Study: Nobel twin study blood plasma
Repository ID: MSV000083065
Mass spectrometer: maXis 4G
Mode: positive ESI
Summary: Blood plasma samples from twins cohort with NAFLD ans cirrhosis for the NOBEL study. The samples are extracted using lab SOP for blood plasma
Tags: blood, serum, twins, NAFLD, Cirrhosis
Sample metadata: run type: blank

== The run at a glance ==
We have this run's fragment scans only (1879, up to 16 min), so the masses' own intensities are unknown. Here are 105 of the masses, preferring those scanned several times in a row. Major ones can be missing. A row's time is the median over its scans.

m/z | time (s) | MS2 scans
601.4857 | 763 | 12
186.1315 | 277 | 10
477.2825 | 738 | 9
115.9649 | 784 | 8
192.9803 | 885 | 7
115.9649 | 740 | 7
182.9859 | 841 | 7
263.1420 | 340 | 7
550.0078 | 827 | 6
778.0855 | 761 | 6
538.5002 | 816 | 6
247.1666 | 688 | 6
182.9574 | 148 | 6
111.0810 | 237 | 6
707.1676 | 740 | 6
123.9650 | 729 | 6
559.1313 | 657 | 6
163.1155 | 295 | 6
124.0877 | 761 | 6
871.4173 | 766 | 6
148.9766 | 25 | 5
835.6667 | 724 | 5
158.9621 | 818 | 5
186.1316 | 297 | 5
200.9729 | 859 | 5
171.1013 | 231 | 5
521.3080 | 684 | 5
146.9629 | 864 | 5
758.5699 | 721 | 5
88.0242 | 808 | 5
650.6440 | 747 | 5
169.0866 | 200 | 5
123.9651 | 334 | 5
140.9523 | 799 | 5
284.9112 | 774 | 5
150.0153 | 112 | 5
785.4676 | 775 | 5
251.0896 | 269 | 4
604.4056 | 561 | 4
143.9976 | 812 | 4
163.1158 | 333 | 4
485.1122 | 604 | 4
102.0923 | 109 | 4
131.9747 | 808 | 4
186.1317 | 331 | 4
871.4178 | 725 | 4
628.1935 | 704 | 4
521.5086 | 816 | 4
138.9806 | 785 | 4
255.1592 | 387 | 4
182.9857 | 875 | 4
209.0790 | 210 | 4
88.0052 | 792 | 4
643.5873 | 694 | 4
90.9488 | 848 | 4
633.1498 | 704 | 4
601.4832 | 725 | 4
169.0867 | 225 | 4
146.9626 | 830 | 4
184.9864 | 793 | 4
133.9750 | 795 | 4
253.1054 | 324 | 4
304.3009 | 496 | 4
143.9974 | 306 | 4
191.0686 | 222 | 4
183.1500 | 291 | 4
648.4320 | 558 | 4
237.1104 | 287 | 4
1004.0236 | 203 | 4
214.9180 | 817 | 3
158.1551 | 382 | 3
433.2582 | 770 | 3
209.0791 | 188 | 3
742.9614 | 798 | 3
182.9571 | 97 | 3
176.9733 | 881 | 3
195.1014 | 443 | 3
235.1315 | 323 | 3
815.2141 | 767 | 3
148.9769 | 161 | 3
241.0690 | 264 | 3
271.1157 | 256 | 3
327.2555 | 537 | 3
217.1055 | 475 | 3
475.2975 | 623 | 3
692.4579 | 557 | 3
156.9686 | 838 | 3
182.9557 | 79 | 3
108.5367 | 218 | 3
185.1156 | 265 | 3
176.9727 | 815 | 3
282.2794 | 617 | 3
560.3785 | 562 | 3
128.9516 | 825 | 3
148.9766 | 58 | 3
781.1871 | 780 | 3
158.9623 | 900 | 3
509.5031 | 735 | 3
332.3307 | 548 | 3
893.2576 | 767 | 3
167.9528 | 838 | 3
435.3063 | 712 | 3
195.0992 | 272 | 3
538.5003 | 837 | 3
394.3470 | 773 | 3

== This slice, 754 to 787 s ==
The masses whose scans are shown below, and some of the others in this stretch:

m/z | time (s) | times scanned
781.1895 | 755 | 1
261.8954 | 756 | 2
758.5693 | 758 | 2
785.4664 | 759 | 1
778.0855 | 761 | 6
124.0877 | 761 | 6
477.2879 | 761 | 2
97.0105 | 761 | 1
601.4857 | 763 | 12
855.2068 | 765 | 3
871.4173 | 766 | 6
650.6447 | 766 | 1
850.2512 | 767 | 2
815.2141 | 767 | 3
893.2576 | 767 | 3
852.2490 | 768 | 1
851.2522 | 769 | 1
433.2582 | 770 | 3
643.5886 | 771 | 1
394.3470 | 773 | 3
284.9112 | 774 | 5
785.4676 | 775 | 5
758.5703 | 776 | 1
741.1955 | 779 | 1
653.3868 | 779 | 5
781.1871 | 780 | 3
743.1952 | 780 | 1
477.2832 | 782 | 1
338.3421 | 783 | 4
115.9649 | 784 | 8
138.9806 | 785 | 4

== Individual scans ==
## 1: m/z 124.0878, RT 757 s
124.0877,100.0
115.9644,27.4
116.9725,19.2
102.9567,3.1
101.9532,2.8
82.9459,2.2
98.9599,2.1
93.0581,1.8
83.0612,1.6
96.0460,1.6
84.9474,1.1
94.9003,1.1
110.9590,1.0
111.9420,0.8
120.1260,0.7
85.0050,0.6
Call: Tentative composition C6H10N3+.

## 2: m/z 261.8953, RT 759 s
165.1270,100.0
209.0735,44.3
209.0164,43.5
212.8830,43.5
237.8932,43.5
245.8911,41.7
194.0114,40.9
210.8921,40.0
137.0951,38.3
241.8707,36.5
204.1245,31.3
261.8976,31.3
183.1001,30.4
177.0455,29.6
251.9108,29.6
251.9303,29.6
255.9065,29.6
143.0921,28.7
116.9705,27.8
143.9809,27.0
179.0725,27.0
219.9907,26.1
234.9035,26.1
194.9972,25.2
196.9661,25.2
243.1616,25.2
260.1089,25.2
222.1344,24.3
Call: Tentative composition C4H2BrNNaO6+. A better scan would help confirm this. Some main peaks are unassigned, so the spectrum may be mixed.

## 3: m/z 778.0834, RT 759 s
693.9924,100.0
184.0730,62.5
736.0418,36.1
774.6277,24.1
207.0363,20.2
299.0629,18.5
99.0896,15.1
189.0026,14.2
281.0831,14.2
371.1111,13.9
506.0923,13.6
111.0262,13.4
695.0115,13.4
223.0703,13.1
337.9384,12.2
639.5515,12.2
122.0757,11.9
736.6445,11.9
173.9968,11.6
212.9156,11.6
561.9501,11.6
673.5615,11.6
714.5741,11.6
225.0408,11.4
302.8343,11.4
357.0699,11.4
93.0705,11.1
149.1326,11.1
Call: No confident formula. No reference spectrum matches.

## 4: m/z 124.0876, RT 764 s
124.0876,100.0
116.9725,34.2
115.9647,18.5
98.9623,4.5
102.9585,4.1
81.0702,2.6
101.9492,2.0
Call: Tentative composition C6H10N3+.

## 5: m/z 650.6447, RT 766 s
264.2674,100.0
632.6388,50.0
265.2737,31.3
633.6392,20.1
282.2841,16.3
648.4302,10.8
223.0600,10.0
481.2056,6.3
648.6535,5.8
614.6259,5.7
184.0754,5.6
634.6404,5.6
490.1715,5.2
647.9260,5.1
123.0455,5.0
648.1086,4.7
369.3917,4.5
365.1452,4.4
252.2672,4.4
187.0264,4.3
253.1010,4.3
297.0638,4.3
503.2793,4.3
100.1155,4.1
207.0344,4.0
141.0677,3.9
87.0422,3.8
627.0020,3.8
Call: Likely formula C42H83NO3 ([M+H]+, ion C42H84NO3+). Likely class: Sphingolipids.
Peak formulas, by exact mass:
252.2672 = C17H34N+
264.2674 = C18H34N+
614.6259 = C42H80NO+ (2 H2O lost)

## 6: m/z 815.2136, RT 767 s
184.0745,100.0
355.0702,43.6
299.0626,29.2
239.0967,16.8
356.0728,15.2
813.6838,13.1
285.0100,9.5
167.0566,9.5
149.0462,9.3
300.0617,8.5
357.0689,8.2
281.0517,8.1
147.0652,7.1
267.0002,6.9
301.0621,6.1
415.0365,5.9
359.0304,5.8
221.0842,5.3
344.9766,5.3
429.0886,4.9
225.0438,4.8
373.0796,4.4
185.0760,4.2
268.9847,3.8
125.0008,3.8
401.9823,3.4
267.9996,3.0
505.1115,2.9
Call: Likely siloxane background ion. A better scan would help confirm this.

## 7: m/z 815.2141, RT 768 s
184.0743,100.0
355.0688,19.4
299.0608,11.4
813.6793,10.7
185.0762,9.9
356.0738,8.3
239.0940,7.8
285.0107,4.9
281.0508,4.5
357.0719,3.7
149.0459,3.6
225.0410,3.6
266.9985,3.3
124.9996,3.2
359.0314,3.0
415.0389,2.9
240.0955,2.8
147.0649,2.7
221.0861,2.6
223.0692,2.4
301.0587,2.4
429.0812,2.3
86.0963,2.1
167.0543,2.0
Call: Likely siloxane background ion. A better scan would help confirm this.

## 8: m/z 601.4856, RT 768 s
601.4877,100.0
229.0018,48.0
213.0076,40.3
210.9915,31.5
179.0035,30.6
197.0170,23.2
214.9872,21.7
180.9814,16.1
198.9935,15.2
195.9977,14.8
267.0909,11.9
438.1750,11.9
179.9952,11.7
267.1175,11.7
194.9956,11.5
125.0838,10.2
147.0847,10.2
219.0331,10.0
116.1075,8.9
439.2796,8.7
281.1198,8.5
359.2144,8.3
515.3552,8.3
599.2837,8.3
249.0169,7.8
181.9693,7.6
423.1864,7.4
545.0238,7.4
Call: No confident formula. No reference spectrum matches.

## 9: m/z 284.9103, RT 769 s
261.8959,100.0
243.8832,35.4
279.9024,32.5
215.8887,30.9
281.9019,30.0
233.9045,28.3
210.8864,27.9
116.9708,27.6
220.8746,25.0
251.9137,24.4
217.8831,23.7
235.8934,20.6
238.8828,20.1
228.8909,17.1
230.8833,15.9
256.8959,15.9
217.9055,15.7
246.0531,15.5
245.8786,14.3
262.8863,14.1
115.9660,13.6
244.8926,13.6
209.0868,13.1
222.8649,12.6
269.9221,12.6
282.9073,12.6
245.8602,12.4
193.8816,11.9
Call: Likely inorganic or metal-containing ion.

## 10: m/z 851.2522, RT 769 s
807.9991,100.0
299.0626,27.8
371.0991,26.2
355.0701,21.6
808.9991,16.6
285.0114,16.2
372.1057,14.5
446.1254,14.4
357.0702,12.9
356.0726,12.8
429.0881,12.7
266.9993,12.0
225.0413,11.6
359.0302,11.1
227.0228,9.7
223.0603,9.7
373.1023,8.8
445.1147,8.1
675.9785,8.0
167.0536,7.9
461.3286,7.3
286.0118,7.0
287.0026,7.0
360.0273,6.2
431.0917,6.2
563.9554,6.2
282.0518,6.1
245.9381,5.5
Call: Likely siloxane background ion.

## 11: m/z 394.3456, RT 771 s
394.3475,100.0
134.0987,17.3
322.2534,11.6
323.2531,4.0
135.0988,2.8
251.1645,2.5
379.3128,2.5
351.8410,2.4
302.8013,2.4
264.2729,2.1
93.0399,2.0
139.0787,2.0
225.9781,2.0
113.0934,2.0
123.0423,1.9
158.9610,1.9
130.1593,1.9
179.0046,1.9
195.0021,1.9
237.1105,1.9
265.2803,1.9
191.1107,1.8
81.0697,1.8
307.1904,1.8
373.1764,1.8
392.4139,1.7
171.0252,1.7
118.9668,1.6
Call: Ion formula C28H44N+; adduct and structure open. A better scan would help confirm this.

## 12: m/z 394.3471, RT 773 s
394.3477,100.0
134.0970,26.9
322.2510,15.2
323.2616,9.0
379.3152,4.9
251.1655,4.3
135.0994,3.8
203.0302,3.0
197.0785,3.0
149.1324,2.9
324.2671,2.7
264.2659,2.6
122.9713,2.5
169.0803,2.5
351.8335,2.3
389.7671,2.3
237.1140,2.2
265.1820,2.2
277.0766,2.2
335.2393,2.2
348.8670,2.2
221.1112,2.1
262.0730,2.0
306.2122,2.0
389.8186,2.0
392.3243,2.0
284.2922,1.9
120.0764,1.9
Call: [M+H]+ of C28H43N; a weak lead is DODPA, CC(C)(C)CC(C)(C)c1ccc(Nc2ccc(C(C)(C)CC(C)(C)C)cc2)cc1 or something close to it. Likely class: Benzene and substituted derivatives.
Peak formulas, by exact mass:
134.0970 = C9H12N+
149.1324 = C11H17+
323.2616 = C23H33N+•
394.3477 = C28H44N+ (precursor)
Ranked candidates for C28H43N [M+H]+:
DODPA, CC(C)(C)CC(C)(C)c1ccc(Nc2ccc(C(C)(C)CC(C)(C)C)cc2)cc1 (0.21)
something else (0.79)

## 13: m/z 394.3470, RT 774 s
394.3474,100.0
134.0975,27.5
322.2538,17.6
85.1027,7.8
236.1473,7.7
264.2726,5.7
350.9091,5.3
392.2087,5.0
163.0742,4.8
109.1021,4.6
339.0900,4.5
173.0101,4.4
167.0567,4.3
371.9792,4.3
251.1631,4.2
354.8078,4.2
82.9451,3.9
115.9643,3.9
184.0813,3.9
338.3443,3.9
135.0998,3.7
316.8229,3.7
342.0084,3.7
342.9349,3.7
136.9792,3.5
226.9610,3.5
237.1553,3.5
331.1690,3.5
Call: Ion formula C28H44N+; adduct and structure open. A better scan would help confirm this.

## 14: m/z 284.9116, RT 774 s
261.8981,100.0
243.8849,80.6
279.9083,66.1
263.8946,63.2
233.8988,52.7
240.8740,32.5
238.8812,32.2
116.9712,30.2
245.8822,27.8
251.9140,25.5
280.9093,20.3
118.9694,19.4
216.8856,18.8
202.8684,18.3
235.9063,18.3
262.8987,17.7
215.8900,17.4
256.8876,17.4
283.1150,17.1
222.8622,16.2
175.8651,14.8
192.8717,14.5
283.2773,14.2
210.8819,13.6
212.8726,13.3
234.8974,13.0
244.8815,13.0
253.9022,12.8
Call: Likely inorganic or metal-containing ion.

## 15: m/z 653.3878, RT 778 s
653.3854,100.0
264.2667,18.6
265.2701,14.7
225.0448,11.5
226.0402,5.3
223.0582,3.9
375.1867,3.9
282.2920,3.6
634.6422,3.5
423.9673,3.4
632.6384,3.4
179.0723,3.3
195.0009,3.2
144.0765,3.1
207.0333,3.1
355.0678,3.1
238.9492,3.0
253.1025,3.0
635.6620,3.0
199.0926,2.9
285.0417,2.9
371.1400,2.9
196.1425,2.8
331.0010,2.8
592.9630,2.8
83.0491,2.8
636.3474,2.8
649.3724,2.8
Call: No confident formula. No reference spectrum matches.

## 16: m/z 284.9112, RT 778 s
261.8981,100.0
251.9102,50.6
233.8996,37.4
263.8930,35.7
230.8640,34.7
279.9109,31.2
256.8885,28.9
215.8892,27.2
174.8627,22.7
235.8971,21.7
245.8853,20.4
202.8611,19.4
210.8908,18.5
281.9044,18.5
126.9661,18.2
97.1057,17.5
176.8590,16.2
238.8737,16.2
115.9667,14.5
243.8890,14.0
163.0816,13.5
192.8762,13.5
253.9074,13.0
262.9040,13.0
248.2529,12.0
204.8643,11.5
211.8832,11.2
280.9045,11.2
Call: Likely inorganic or metal-containing ion.

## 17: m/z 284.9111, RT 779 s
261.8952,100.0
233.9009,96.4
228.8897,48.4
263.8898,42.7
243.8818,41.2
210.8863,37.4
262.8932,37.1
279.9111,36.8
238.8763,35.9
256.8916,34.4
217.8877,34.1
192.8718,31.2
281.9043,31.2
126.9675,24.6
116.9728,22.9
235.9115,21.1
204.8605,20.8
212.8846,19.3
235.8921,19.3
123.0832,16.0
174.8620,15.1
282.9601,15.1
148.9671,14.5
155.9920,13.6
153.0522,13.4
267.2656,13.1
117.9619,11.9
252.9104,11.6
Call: Likely inorganic or metal-containing ion.

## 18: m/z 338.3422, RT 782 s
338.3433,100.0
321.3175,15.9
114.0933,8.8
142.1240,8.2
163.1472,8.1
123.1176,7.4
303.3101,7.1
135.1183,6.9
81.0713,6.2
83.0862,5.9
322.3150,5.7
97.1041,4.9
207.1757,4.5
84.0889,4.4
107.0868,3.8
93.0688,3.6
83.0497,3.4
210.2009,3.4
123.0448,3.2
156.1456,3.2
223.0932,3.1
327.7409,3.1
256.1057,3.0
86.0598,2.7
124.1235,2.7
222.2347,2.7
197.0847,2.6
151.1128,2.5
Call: Tentative composition C22H44NO+.

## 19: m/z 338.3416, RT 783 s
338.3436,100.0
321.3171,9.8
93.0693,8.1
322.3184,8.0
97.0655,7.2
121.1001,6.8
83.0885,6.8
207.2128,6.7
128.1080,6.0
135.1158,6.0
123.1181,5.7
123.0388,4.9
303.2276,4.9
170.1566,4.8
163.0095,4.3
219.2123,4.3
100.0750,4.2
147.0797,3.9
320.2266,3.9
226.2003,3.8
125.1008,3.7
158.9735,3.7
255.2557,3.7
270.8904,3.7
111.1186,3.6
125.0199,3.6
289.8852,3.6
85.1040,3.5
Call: Ion formula C22H44NO+; adduct and structure open. A better scan would help confirm this.

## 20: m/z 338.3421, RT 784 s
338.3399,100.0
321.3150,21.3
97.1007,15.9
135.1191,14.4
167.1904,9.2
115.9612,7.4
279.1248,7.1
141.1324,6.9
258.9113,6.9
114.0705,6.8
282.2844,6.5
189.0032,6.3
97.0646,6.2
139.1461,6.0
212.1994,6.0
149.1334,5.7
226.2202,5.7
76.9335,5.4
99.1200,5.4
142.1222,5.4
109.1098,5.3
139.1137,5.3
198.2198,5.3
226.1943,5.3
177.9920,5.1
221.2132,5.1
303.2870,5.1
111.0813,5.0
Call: Tentative composition C22H44NO+.

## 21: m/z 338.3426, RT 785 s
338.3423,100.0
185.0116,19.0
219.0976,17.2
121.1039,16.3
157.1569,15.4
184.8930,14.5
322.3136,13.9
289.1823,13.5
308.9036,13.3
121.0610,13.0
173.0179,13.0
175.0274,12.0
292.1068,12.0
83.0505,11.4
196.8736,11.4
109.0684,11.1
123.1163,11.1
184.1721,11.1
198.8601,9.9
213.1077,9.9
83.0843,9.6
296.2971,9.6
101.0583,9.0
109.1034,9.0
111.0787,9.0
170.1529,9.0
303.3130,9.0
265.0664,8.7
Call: Tentative composition C22H44NO+. A better scan would help confirm this.

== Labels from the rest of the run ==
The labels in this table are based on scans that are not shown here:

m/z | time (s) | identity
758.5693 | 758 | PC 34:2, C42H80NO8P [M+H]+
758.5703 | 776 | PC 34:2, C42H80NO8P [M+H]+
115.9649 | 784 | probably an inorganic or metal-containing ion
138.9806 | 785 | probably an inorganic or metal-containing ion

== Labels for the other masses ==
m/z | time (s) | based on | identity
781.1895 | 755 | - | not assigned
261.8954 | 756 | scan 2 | tentatively C4H2BrNNaO6+ (the spectrum may be mixed)
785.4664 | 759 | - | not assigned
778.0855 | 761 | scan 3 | not assigned
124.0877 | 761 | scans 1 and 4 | tentatively C6H10N3+
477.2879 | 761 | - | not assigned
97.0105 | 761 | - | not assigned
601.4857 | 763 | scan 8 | not assigned
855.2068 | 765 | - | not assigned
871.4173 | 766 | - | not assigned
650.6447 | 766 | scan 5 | probably C42H83NO3 [M+H]+
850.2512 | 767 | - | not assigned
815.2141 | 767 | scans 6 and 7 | probably a siloxane background ion
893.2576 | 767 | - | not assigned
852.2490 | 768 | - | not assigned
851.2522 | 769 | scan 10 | probably a siloxane background ion
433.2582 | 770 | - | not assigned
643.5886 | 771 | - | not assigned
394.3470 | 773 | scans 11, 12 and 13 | tentatively DODPA or an isomer, C28H43N [M+H]+, usually a lab contaminant
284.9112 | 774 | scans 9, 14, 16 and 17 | probably an inorganic or metal-containing ion
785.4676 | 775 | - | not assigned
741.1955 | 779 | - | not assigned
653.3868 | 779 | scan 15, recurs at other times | not assigned (perhaps background, or a peak's tail)
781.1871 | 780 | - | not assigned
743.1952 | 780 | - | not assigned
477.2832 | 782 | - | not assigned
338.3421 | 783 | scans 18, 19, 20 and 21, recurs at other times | tentatively C22H44NO+ (perhaps background, or a peak's tail)